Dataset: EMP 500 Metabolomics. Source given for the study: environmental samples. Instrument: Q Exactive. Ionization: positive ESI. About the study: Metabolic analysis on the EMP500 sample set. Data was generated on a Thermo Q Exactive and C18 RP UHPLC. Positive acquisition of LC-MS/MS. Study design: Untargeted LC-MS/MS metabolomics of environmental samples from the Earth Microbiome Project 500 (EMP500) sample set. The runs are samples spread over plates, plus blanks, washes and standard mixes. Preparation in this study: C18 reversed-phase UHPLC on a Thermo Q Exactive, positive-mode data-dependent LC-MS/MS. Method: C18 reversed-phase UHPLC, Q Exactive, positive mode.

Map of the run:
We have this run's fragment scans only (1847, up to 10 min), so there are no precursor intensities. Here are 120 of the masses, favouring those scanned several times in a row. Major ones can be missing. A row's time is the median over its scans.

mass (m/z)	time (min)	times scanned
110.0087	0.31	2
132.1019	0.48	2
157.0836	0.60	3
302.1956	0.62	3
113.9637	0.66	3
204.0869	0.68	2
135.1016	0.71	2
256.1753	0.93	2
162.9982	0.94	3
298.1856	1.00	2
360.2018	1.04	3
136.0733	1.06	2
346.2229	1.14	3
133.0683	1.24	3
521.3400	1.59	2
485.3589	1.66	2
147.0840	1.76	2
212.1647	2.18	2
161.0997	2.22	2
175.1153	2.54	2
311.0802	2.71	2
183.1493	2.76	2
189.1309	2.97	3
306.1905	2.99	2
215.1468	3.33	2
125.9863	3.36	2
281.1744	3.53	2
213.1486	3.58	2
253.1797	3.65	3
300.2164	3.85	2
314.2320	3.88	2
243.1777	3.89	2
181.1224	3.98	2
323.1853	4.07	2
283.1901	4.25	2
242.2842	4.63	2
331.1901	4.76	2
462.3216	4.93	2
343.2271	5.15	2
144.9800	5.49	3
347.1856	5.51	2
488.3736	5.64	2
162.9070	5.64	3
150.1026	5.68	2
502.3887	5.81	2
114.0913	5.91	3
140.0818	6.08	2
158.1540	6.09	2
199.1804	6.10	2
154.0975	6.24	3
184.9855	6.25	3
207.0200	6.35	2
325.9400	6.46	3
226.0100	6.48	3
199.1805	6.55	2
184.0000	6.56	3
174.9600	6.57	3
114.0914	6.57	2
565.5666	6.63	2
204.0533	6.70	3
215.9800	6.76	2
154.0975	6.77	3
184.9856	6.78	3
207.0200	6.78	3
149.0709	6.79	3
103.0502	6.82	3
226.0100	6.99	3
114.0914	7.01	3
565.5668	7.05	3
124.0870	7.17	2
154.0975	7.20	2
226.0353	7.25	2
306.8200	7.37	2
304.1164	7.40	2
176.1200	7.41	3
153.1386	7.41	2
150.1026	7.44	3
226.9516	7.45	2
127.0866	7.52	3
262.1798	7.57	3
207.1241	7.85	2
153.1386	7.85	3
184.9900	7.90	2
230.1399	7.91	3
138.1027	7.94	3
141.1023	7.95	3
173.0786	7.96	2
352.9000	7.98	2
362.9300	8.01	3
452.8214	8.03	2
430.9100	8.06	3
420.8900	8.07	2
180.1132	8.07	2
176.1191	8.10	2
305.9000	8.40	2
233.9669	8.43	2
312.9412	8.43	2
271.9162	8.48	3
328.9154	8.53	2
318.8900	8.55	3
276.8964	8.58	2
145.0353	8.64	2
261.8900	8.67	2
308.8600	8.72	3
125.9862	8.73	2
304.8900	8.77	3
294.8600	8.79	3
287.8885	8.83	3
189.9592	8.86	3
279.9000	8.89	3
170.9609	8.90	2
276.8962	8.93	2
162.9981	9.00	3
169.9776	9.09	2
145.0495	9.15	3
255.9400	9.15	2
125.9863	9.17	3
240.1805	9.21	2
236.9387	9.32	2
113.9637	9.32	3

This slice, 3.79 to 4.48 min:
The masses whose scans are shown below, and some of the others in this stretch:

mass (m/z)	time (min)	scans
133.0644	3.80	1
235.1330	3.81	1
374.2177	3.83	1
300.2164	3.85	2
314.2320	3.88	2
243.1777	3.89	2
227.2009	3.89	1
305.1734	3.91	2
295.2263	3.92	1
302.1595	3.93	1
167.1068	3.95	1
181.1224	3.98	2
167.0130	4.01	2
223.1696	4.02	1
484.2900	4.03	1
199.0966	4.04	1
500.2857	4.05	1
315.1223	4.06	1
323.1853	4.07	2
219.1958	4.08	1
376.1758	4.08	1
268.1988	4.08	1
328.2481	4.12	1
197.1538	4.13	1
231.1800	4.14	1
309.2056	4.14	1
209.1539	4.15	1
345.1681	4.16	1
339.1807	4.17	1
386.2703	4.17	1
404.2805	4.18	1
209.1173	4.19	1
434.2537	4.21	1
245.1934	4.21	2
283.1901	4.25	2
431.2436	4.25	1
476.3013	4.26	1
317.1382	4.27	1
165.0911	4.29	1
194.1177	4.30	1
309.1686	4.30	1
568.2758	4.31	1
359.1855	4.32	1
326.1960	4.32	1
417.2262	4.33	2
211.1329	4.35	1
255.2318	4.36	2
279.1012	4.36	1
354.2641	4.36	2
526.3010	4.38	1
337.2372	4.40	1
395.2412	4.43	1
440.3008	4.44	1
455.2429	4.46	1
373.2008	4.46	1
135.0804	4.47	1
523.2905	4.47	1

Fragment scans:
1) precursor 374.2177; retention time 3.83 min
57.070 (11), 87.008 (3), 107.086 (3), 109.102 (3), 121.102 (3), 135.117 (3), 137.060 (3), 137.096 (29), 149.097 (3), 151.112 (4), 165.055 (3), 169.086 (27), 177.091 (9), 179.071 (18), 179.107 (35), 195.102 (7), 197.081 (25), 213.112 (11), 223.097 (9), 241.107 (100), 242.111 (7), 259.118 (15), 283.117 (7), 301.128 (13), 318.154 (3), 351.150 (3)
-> Ion C18H32NO7+, likely [M+NH4]+ of C18H28O7; structure open. Confidence 1.00.
Assigned peaks: m/z 57.070 C4H9+ | m/z 137.096 C9H13O+ | m/z 151.112 C10H15O+ | m/z 169.086 C9H13O3+ | m/z 177.091 C11H13O2+ | m/z 179.071 C10H11O3+ | m/z 179.107 C11H15O2+ | m/z 195.102 C11H15O3+ | m/z 197.081 C10H13O4+ | m/z 213.112 C11H17O4+ | m/z 241.107 C12H17O5+ | m/z 259.118 C12H19O6+ | m/z 301.128 C14H21O7+ loss of C4H11N

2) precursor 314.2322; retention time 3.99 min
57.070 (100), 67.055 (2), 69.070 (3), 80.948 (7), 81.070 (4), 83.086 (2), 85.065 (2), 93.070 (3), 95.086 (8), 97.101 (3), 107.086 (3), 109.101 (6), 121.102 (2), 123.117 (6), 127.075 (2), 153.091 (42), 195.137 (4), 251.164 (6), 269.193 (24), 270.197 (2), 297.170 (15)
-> Ion C17H32NO4+, likely [M+NH4]+ of C17H28O4; structure open. Confidence 0.85.
Assigned peaks: m/z 57.070 C4H9+ | m/z 95.086 C7H11+ | m/z 109.101 C8H13+ | m/z 123.117 C9H15+ | m/z 153.091 C9H13O2+ | m/z 251.164 C15H23O3+

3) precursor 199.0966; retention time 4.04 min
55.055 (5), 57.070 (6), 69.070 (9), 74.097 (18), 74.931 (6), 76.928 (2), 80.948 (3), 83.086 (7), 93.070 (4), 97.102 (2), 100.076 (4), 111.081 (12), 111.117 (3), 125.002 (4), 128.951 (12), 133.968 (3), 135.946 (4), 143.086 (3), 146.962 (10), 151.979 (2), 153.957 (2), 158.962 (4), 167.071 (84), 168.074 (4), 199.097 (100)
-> Ion C10H15O4+, likely [M+H]+ of C10H14O4; structure open. Confidence 0.74.
Assigned peaks: m/z 55.055 C4H7+ | m/z 57.070 C4H9+ | m/z 69.070 C5H9+ | m/z 83.086 C6H11+ | m/z 93.070 C7H9+ | m/z 111.081 C7H11O+ loss of C3H4O3 | m/z 167.071 C9H11O3+ loss of CH4O | m/z 199.097 C10H15O4+ (precursor)
Possible structures for C10H14O4 [M+H]+ (probability): methyl 2,6-dimethoxycyclohexa-2,5-diene-1-carboxylate, COC(=O)C1C(OC)=CCC=C1OC, p=34% | COC(=O)C=C1C(=O)OC(C)(C)C1C, p=8% | COC(=O)C1CC(C)C(O)=C(C)C1=O, p=8% | something else, p=50%

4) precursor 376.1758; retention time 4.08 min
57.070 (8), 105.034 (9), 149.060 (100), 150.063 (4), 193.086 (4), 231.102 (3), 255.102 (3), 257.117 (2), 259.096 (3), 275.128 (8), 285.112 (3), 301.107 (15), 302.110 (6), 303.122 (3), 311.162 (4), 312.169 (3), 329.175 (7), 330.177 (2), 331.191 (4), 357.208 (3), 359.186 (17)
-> The ion is C20H26NO6+. Confidence 0.99.
Assigned peaks: m/z 57.070 C4H9+ | m/z 105.034 C7H5O+ | m/z 149.060 C9H9O2+ | m/z 275.128 C16H19O4+ | m/z 301.107 C17H17O5+ loss of C3H9NO
Possible structures for C20H22O6 [M+NH4]+ (probability): Triethylene glycol dibenzoate, O=C(OCCOCCOCCOC(=O)c1ccccc1)c1ccccc1, p=16% | something else, p=84%

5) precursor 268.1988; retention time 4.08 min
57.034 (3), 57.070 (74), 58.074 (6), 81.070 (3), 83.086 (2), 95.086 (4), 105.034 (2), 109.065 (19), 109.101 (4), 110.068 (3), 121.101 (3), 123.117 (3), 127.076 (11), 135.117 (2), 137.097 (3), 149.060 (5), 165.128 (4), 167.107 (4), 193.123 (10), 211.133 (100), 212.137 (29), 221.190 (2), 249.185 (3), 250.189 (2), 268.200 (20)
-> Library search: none. Formula: undetermined. By mass alone: 57.070 C4H9+.

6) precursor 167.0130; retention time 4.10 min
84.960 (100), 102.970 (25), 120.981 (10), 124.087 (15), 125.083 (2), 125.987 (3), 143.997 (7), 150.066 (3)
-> Likely inorganic or metal-containing ion. Confidence 0.80.

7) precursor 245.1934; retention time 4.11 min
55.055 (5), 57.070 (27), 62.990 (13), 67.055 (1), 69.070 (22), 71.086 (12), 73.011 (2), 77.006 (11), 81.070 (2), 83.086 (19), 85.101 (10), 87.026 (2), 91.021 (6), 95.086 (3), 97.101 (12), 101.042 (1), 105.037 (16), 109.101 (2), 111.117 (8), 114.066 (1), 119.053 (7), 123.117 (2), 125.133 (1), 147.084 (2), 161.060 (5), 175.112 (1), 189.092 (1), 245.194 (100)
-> Ion C14H29OS+, likely [M+H]+ of C14H28OS; structure open. Confidence 0.80.
Assigned peaks: m/z 55.055 C4H7+ | m/z 57.070 C4H9+ | m/z 62.990 CH3OS+ | m/z 67.055 C5H7+ | m/z 69.070 C5H9+ | m/z 71.086 C5H11+ | m/z 73.011 C3H5S+ | m/z 77.006 C2H5OS+ | m/z 81.070 C6H9+ | m/z 83.086 C6H11+ | m/z 85.101 C6H13+ | m/z 87.026 C4H7S+ | m/z 91.021 C3H7OS+ | m/z 95.086 C7H11+ | m/z 97.101 C7H13+ | m/z 101.042 C5H9S+ | m/z 105.037 C4H9OS+ | m/z 109.101 C8H13+ | m/z 111.117 C8H15+ | m/z 119.053 C5H11OS+ | m/z 123.117 C9H15+ | m/z 125.133 C9H17+ | m/z 147.084 C7H15OS+ loss of C7H14 | m/z 245.194 C14H29OS+ (precursor)

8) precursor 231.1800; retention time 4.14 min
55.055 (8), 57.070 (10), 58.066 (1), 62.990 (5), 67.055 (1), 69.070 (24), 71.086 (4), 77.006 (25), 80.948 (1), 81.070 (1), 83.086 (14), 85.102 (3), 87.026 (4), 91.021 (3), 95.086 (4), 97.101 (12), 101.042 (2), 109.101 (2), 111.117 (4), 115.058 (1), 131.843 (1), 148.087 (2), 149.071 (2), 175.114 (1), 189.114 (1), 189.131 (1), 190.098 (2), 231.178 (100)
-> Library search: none. Formula: undetermined. By mass alone: 85.102 C6H13+, 71.086 C5H11+, 69.070 C5H9+, 57.070 C4H9+, 55.055 C4H7+.

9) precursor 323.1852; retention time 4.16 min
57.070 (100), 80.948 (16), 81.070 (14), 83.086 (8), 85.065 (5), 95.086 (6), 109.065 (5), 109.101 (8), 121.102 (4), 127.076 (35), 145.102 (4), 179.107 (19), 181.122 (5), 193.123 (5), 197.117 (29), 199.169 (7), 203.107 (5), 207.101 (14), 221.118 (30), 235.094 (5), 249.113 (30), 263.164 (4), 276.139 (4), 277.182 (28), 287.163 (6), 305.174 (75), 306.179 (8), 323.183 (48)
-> Ion C18H27O5+, likely [M+H]+ of C18H26O5; structure open. Confidence 0.96.
Assigned peaks: m/z 57.070 C4H9+ | m/z 81.070 C6H9+ | m/z 83.086 C6H11+ | m/z 85.065 C5H9O+ | m/z 95.086 C7H11+ | m/z 109.065 C7H9O+ | m/z 109.101 C8H13+ | m/z 127.076 C7H11O2+ | m/z 179.107 C11H15O2+ | m/z 181.122 C11H17O2+ | m/z 193.123 C12H17O2+ | m/z 197.117 C11H17O3+ | m/z 199.169 C12H23O2+ | m/z 203.107 C13H15O2+ | m/z 207.101 C12H15O3+ | m/z 221.118 C13H17O3+ | m/z 249.113 C14H17O4+ loss of C4H10O | m/z 263.164 C16H23O3+ loss of C2H4O2 | m/z 287.163 C18H23O3+ loss of 2 H2O | m/z 305.174 C18H25O4+ loss of H2O | m/z 323.183 C18H27O5+ (precursor)

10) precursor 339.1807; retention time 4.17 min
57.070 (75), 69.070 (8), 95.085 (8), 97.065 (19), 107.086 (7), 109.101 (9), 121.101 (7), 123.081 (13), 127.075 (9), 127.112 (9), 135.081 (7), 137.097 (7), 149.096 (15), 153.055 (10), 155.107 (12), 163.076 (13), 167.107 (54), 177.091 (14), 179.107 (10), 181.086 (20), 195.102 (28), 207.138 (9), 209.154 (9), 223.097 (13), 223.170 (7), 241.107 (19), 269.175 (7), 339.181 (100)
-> The ion is C18H27O6+. Confidence 0.91.
Assigned peaks: m/z 57.070 C4H9+ | m/z 69.070 C5H9+ | m/z 95.085 C7H11+ | m/z 97.065 C6H9O+ | m/z 107.086 C8H11+ | m/z 109.101 C8H13+ | m/z 121.101 C9H13+ | m/z 123.081 C8H11O+ | m/z 127.075 C7H11O2+ | m/z 127.112 C8H15O+ | m/z 135.081 C9H11O+ | m/z 137.097 C9H13O+ | m/z 149.096 C10H13O+ | m/z 153.055 C8H9O3+ | m/z 155.107 C9H15O2+ | m/z 163.076 C10H11O2+ | m/z 167.107 C10H15O2+ | m/z 177.091 C11H13O2+ | m/z 179.107 C11H15O2+ | m/z 181.086 C10H13O3+ | m/z 195.102 C11H15O3+ | m/z 207.138 C13H19O2+ | m/z 209.154 C13H21O2+ | m/z 223.097 C12H15O4+ | m/z 223.170 C14H23O2+ | m/z 241.107 C12H17O5+ loss of C6H10O | m/z 269.175 C15H25O4+ loss of C3H2O2 | m/z 339.181 C18H27O6+ (precursor)

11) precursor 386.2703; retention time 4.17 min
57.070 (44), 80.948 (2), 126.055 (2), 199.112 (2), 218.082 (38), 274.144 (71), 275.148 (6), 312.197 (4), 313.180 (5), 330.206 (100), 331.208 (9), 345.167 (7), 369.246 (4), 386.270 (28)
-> Ion C24H36NO3+, likely [M+H]+ of C24H35NO3; structure open. Confidence 0.95.
Assigned peaks: m/z 57.070 C4H9+ | m/z 218.082 C12H12NO3+ | m/z 274.144 C16H20NO3+ | m/z 312.197 C20H26NO2+ loss of C4H10O | m/z 313.180 C20H25O3+ loss of C4H11N | m/z 330.206 C20H28NO3+ loss of C4H8 | m/z 386.270 C24H36NO3+ (precursor)

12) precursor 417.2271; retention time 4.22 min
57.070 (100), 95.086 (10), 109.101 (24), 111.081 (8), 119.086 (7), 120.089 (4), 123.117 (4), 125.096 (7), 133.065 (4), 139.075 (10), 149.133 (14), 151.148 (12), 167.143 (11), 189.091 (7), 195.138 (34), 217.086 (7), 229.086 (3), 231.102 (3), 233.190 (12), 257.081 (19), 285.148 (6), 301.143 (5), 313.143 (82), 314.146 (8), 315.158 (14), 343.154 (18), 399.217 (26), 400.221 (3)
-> The ion is C24H33O6+. Confidence 0.99.
Assigned peaks: m/z 57.070 C4H9+ | m/z 95.086 C7H11+ | m/z 109.101 C8H13+ | m/z 111.081 C7H11O+ | m/z 119.086 C9H11+ | m/z 125.096 C8H13O+ | m/z 133.065 C9H9O+ | m/z 139.075 C8H11O2+ | m/z 149.133 C11H17+ | m/z 151.148 C11H19+ | m/z 167.143 C11H19O+ | m/z 189.091 C12H13O2+ | m/z 195.138 C12H19O2+ | m/z 217.086 C13H13O3+ | m/z 233.190 C16H25O+ | m/z 257.081 C15H13O4+ | m/z 285.148 C18H21O3+ | m/z 301.143 C18H21O4+ | m/z 313.143 C19H21O4+ | m/z 315.158 C19H23O4+ | m/z 343.154 C20H23O5+ loss of C4H10O | m/z 399.217 C24H31O5+ loss of H2O

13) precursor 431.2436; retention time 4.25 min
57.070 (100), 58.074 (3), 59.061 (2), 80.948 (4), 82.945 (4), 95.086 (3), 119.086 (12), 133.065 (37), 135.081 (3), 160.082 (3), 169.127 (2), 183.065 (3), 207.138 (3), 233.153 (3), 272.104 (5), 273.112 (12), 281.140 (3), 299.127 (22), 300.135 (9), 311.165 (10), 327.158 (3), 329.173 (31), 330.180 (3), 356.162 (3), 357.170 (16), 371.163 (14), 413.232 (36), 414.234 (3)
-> The ion is C25H35O6+. Confidence 1.00.
Assigned peaks: m/z 57.070 C4H9+ | m/z 119.086 C9H11+ | m/z 133.065 C9H9O+ | m/z 273.112 C16H17O4+ | m/z 299.127 C18H19O4+ | m/z 311.165 C20H23O3+ | m/z 329.173 C20H25O4+ | m/z 357.170 C21H25O5+ loss of C4H10O | m/z 413.232 C25H33O5+ loss of H2O

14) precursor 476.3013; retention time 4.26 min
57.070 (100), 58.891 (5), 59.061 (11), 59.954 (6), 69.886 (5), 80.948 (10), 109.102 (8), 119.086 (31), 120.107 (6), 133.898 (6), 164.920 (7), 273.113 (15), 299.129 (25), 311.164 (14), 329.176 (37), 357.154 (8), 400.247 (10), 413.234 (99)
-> Ion C27H42NO6+, likely [M+NH4]+ of C27H38O6; structure open. Confidence 0.94. Class: Benzene and substituted derivatives.
Assigned peaks: m/z 57.070 C4H9+ | m/z 109.102 C8H13+ | m/z 119.086 C9H11+ | m/z 273.113 C16H17O4+ | m/z 329.176 C20H25O4+ | m/z 400.247 C24H34NO4+ loss of C3H8O2 | m/z 413.234 C25H33O5+

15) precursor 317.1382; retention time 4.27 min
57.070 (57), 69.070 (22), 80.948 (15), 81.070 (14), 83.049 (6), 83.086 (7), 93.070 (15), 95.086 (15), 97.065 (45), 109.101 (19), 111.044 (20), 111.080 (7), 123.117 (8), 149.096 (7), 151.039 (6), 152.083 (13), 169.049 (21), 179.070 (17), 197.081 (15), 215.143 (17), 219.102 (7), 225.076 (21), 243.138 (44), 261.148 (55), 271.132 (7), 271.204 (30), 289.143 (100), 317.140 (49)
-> The ion is C18H21O5+. Confidence 0.95.
Assigned peaks: m/z 57.070 C4H9+ | m/z 69.070 C5H9+ | m/z 81.070 C6H9+ | m/z 83.049 C5H7O+ | m/z 83.086 C6H11+ | m/z 93.070 C7H9+ | m/z 95.086 C7H11+ | m/z 97.065 C6H9O+ | m/z 109.101 C8H13+ | m/z 111.044 C6H7O2+ | m/z 111.080 C7H11O+ | m/z 123.117 C9H15+ | m/z 149.096 C10H13O+ | m/z 151.039 C8H7O3+ | m/z 152.083 C9H12O2+• | m/z 169.049 C8H9O4+ | m/z 179.070 C10H11O3+ | m/z 197.081 C10H13O4+ | m/z 215.143 C15H19O+ | m/z 219.102 C13H15O3+ loss of C5H6O2 | m/z 225.076 C11H13O5+ loss of C7H8 | m/z 243.138 C16H19O2+ loss of C2H2O3 | m/z 261.148 C16H21O3+ loss of C2O2 | m/z 271.132 C17H19O3+ loss of CH2O2 | m/z 289.143 C17H21O4+ loss of CO | m/z 317.140 C18H21O5+ (precursor)

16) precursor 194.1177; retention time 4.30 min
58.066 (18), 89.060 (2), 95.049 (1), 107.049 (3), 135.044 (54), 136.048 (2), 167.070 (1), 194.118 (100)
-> Ion C11H16NO2+, likely [M]+ of C11H16NO2; structure open. Confidence 0.88.
Assigned peaks: m/z 58.066 C3H8N+ | m/z 107.049 C7H7O+ loss of C4H9NO | m/z 135.044 C8H7O2+ loss of C3H9N | m/z 194.118 C11H16NO2+ (precursor)
Possible structures for C11H16NO2 [M]+ (probability): (4-carboxyphenyl)methyl-trimethylazanium, C[N+](C)(C)Cc1ccc(C(=O)O)cc1, p=57% | (3-carboxyphenyl)methyl-trimethylazanium, C[N+](C)(C)Cc1cccc(C(=O)O)c1, p=6% | something else, p=37%

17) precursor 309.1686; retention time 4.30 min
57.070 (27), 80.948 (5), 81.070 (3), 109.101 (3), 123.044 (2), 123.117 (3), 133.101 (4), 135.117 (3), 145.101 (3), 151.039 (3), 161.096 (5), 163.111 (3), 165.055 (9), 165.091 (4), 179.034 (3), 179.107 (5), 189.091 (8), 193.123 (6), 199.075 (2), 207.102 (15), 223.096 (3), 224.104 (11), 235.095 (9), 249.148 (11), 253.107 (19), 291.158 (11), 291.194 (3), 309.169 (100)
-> The ion is C17H25O5+. Possibly formed in the source. Confidence 0.91.
Assigned peaks: m/z 57.070 C4H9+ | m/z 81.070 C6H9+ | m/z 109.101 C8H13+ | m/z 123.044 C7H7O2+ | m/z 123.117 C9H15+ | m/z 133.101 C10H13+ | m/z 135.117 C10H15+ | m/z 145.101 C11H13+ | m/z 151.039 C8H7O3+ | m/z 161.096 C11H13O+ | m/z 163.111 C11H15O+ | m/z 165.055 C9H9O3+ | m/z 165.091 C10H13O2+ | m/z 179.034 C9H7O4+ | m/z 179.107 C11H15O2+ | m/z 189.091 C12H13O2+ | m/z 193.123 C12H17O2+ | m/z 207.102 C12H15O3+ | m/z 223.096 C12H15O4+ loss of C5H10O | m/z 224.104 C12H16O4+• | m/z 249.148 C15H21O3+ loss of C2H4O2 | m/z 253.107 C13H17O5+ loss of C4H8 | m/z 291.158 C17H23O4+ loss of H2O | m/z 309.169 C17H25O5+ (precursor)

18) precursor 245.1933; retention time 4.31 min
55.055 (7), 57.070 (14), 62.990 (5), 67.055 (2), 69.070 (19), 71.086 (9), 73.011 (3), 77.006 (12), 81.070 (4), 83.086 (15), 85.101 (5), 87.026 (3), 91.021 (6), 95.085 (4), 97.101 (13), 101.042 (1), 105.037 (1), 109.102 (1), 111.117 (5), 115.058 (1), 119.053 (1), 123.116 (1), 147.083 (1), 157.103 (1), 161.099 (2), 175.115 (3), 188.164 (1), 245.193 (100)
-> Ion C14H29OS+, likely [M+H]+ of C14H28OS; structure open. Confidence 0.80.
Assigned peaks: m/z 55.055 C4H7+ | m/z 57.070 C4H9+ | m/z 62.990 CH3OS+ | m/z 67.055 C5H7+ | m/z 69.070 C5H9+ | m/z 71.086 C5H11+ | m/z 73.011 C3H5S+ | m/z 77.006 C2H5OS+ | m/z 81.070 C6H9+ | m/z 83.086 C6H11+ | m/z 85.101 C6H13+ | m/z 87.026 C4H7S+ | m/z 91.021 C3H7OS+ | m/z 95.085 C7H11+ | m/z 97.101 C7H13+ | m/z 101.042 C5H9S+ | m/z 105.037 C4H9OS+ | m/z 109.102 C8H13+ | m/z 111.117 C8H15+ | m/z 115.058 C6H11S+ | m/z 119.053 C5H11OS+ | m/z 123.116 C9H15+ | m/z 147.083 C7H15OS+ loss of C7H14 | m/z 161.099 C8H17OS+ loss of C6H12 | m/z 175.115 C9H19OS+ loss of C5H10 | m/z 245.193 C14H29OS+ (precursor)

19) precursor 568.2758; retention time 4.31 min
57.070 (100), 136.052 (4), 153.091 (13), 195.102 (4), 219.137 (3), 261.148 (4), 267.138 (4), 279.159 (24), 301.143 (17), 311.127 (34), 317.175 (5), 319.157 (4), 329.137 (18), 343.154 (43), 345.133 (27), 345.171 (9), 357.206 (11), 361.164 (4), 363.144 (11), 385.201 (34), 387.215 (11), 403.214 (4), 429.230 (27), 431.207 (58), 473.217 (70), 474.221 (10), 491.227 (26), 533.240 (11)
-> Ion C28H42NO11+, likely [M+NH4]+ of C28H38O11; structure open. Confidence 0.96.
Assigned peaks: m/z 57.070 C4H9+ | m/z 153.091 C9H13O2+ | m/z 279.159 C16H23O4+ | m/z 301.143 C18H21O4+ | m/z 311.127 C19H19O4+ | m/z 317.175 C19H25O4+ | m/z 329.137 C19H21O5+ | m/z 343.154 C20H23O5+ | m/z 345.133 C19H21O6+ | m/z 345.171 C20H25O5+ | m/z 357.206 C22H29O4+ | m/z 363.144 C19H23O7+ | m/z 385.201 C23H29O5+ | m/z 429.230 C25H33O6+ | m/z 431.207 C24H31O7+ | m/z 473.217 C26H33O8+ | m/z 491.227 C26H35O9+ loss of C2H7NO2 | m/z 533.240 C28H37O10+ loss of H2O + NH3

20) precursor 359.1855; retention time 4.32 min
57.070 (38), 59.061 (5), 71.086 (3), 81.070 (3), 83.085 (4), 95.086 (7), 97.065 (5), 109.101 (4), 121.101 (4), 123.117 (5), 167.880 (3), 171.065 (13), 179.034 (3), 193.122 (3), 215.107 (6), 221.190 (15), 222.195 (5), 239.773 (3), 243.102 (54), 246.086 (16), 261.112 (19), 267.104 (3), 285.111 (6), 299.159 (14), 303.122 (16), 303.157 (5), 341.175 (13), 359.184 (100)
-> The ion is C21H27O5+. Confidence 0.97.
Assigned peaks: m/z 57.070 C4H9+ | m/z 71.086 C5H11+ | m/z 81.070 C6H9+ | m/z 83.085 C6H11+ | m/z 95.086 C7H11+ | m/z 97.065 C6H9O+ | m/z 109.101 C8H13+ | m/z 121.101 C9H13+ | m/z 123.117 C9H15+ | m/z 171.065 C8H11O4+ | m/z 179.034 C9H7O4+ | m/z 193.122 C12H17O2+ | m/z 215.107 C14H15O2+ | m/z 243.102 C15H15O3+ | m/z 261.112 C15H17O4+ loss of C6H10O | m/z 285.111 C17H17O4+ loss of C4H10O | m/z 303.122 C17H19O5+ loss of C4H8 | m/z 341.175 C21H25O4+ loss of H2O | m/z 359.184 C21H27O5+ (precursor)

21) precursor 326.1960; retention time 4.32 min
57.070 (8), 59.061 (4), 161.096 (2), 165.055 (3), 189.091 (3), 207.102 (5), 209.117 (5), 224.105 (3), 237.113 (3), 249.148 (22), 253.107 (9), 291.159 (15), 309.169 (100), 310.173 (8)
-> Ion C17H28NO5+, likely [M+NH4]+ of C17H24O5; structure open. Confidence 0.98.
Assigned peaks: m/z 57.070 C4H9+ | m/z 207.102 C12H15O3+ | m/z 209.117 C12H17O3+ | m/z 249.148 C15H21O3+ loss of C2H7NO2 | m/z 253.107 C13H17O5+ loss of C4H11N | m/z 291.159 C17H23O4+ loss of H2O + NH3 | m/z 309.169 C17H25O5+ loss of NH3

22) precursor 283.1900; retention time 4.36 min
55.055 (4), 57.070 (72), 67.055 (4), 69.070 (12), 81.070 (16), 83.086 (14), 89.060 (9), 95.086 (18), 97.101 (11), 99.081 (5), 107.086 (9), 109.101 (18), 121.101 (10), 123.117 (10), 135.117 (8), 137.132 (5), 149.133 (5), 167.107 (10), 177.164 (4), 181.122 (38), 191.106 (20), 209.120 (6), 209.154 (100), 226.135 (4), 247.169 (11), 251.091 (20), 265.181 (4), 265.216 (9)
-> Ion C16H27O4+, likely [M+H]+ of C16H26O4; structure open. Confidence 0.94.
Assigned peaks: m/z 55.055 C4H7+ | m/z 57.070 C4H9+ | m/z 69.070 C5H9+ | m/z 81.070 C6H9+ | m/z 83.086 C6H11+ | m/z 95.086 C7H11+ | m/z 97.101 C7H13+ | m/z 99.081 C6H11O+ | m/z 107.086 C8H11+ | m/z 109.101 C8H13+ | m/z 121.101 C9H13+ | m/z 123.117 C9H15+ | m/z 135.117 C10H15+ | m/z 137.132 C10H17+ | m/z 149.133 C11H17+ | m/z 167.107 C10H15O2+ | m/z 177.164 C13H21+ | m/z 181.122 C11H17O2+ | m/z 209.154 C13H21O2+ loss of C3H6O2 | m/z 247.169 C16H23O2+ loss of 2 H2O | m/z 265.181 C16H25O3+ loss of H2O

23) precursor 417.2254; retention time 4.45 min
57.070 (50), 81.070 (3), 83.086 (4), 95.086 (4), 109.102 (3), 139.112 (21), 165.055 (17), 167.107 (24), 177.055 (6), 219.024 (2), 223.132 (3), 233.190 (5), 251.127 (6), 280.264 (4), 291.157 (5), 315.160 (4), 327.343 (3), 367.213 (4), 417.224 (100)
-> Ion formula probably C22H34NaO6+. Another ion of the same compound would help confirm this. Confidence 0.77.
Assigned peaks: m/z 57.070 C4H9+ | m/z 81.070 C6H9+ | m/z 83.086 C6H11+ | m/z 95.086 C7H11+ | m/z 109.102 C8H13+ | m/z 139.112 C9H15O+ | m/z 165.055 C9H9O3+ | m/z 167.107 C10H15O2+ | m/z 177.055 C10H9O3+ | m/z 223.132 C11H20NaO3+ | m/z 233.190 C16H25O+ | m/z 251.127 C14H19O4+ | m/z 291.157 C15H24NaO4+ | m/z 315.160 C19H23O4+ | m/z 367.213 C20H31O6+ loss of C2H3Na | m/z 417.224 C22H34NaO6+ (precursor)

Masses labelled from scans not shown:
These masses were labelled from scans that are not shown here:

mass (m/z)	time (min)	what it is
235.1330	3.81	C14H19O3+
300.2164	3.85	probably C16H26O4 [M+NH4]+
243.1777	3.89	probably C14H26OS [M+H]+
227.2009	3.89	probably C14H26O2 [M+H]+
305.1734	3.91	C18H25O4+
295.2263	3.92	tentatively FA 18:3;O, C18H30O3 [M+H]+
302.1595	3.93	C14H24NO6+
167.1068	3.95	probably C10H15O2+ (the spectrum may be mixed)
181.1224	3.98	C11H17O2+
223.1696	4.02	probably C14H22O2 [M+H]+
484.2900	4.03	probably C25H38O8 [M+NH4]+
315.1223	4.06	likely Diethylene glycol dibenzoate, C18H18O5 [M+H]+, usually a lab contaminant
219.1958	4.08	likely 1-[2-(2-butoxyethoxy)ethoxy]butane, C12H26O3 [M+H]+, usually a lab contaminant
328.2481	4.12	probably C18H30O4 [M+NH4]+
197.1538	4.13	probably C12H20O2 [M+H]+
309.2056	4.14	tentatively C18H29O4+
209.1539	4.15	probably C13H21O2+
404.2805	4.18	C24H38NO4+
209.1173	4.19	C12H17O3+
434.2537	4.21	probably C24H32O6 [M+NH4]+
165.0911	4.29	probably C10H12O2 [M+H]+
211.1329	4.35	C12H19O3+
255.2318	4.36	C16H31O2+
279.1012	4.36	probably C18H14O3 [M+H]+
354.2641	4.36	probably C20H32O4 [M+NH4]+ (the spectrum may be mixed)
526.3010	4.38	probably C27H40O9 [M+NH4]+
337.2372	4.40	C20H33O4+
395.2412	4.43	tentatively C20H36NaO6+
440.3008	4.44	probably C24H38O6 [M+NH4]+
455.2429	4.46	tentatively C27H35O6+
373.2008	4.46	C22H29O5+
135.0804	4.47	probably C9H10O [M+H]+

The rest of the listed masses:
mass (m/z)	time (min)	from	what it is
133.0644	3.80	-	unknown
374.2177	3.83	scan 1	probably C18H28O7 [M+NH4]+
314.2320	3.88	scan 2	probably C17H28O4 [M+NH4]+
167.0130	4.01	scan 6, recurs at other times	probably an inorganic or metal-containing ion (perhaps background, or a peak's tail)
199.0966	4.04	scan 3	probably C10H14O4 [M+H]+
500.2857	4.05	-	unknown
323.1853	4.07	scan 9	probably C18H26O5 [M+H]+
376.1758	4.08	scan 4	C20H26NO6+
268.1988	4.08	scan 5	unknown
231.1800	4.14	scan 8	unknown
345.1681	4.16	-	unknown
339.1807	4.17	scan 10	C18H27O6+
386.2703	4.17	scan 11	probably C24H35NO3 [M+H]+
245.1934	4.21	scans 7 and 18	probably C14H28OS [M+H]+
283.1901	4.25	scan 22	probably C16H26O4 [M+H]+
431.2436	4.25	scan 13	C25H35O6+
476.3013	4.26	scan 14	probably C27H38O6 [M+NH4]+
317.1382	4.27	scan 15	C18H21O5+
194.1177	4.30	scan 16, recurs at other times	probably C11H16NO2 [M]+ (perhaps background, or a peak's tail)
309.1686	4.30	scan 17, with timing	probably [M+H]+ of the molecule that gives 326.1960 (C17H24O5)
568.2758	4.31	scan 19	probably C28H38O11 [M+NH4]+
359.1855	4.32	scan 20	C21H27O5+
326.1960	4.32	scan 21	probably C17H24O5 [M+NH4]+
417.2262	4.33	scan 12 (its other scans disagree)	C24H33O6+
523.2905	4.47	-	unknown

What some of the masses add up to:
- At 4.32 min, 2 masses probably come from one molecule, C17H24O5: 326.1960 [M+NH4]+ and 309.1686 [M+H]+.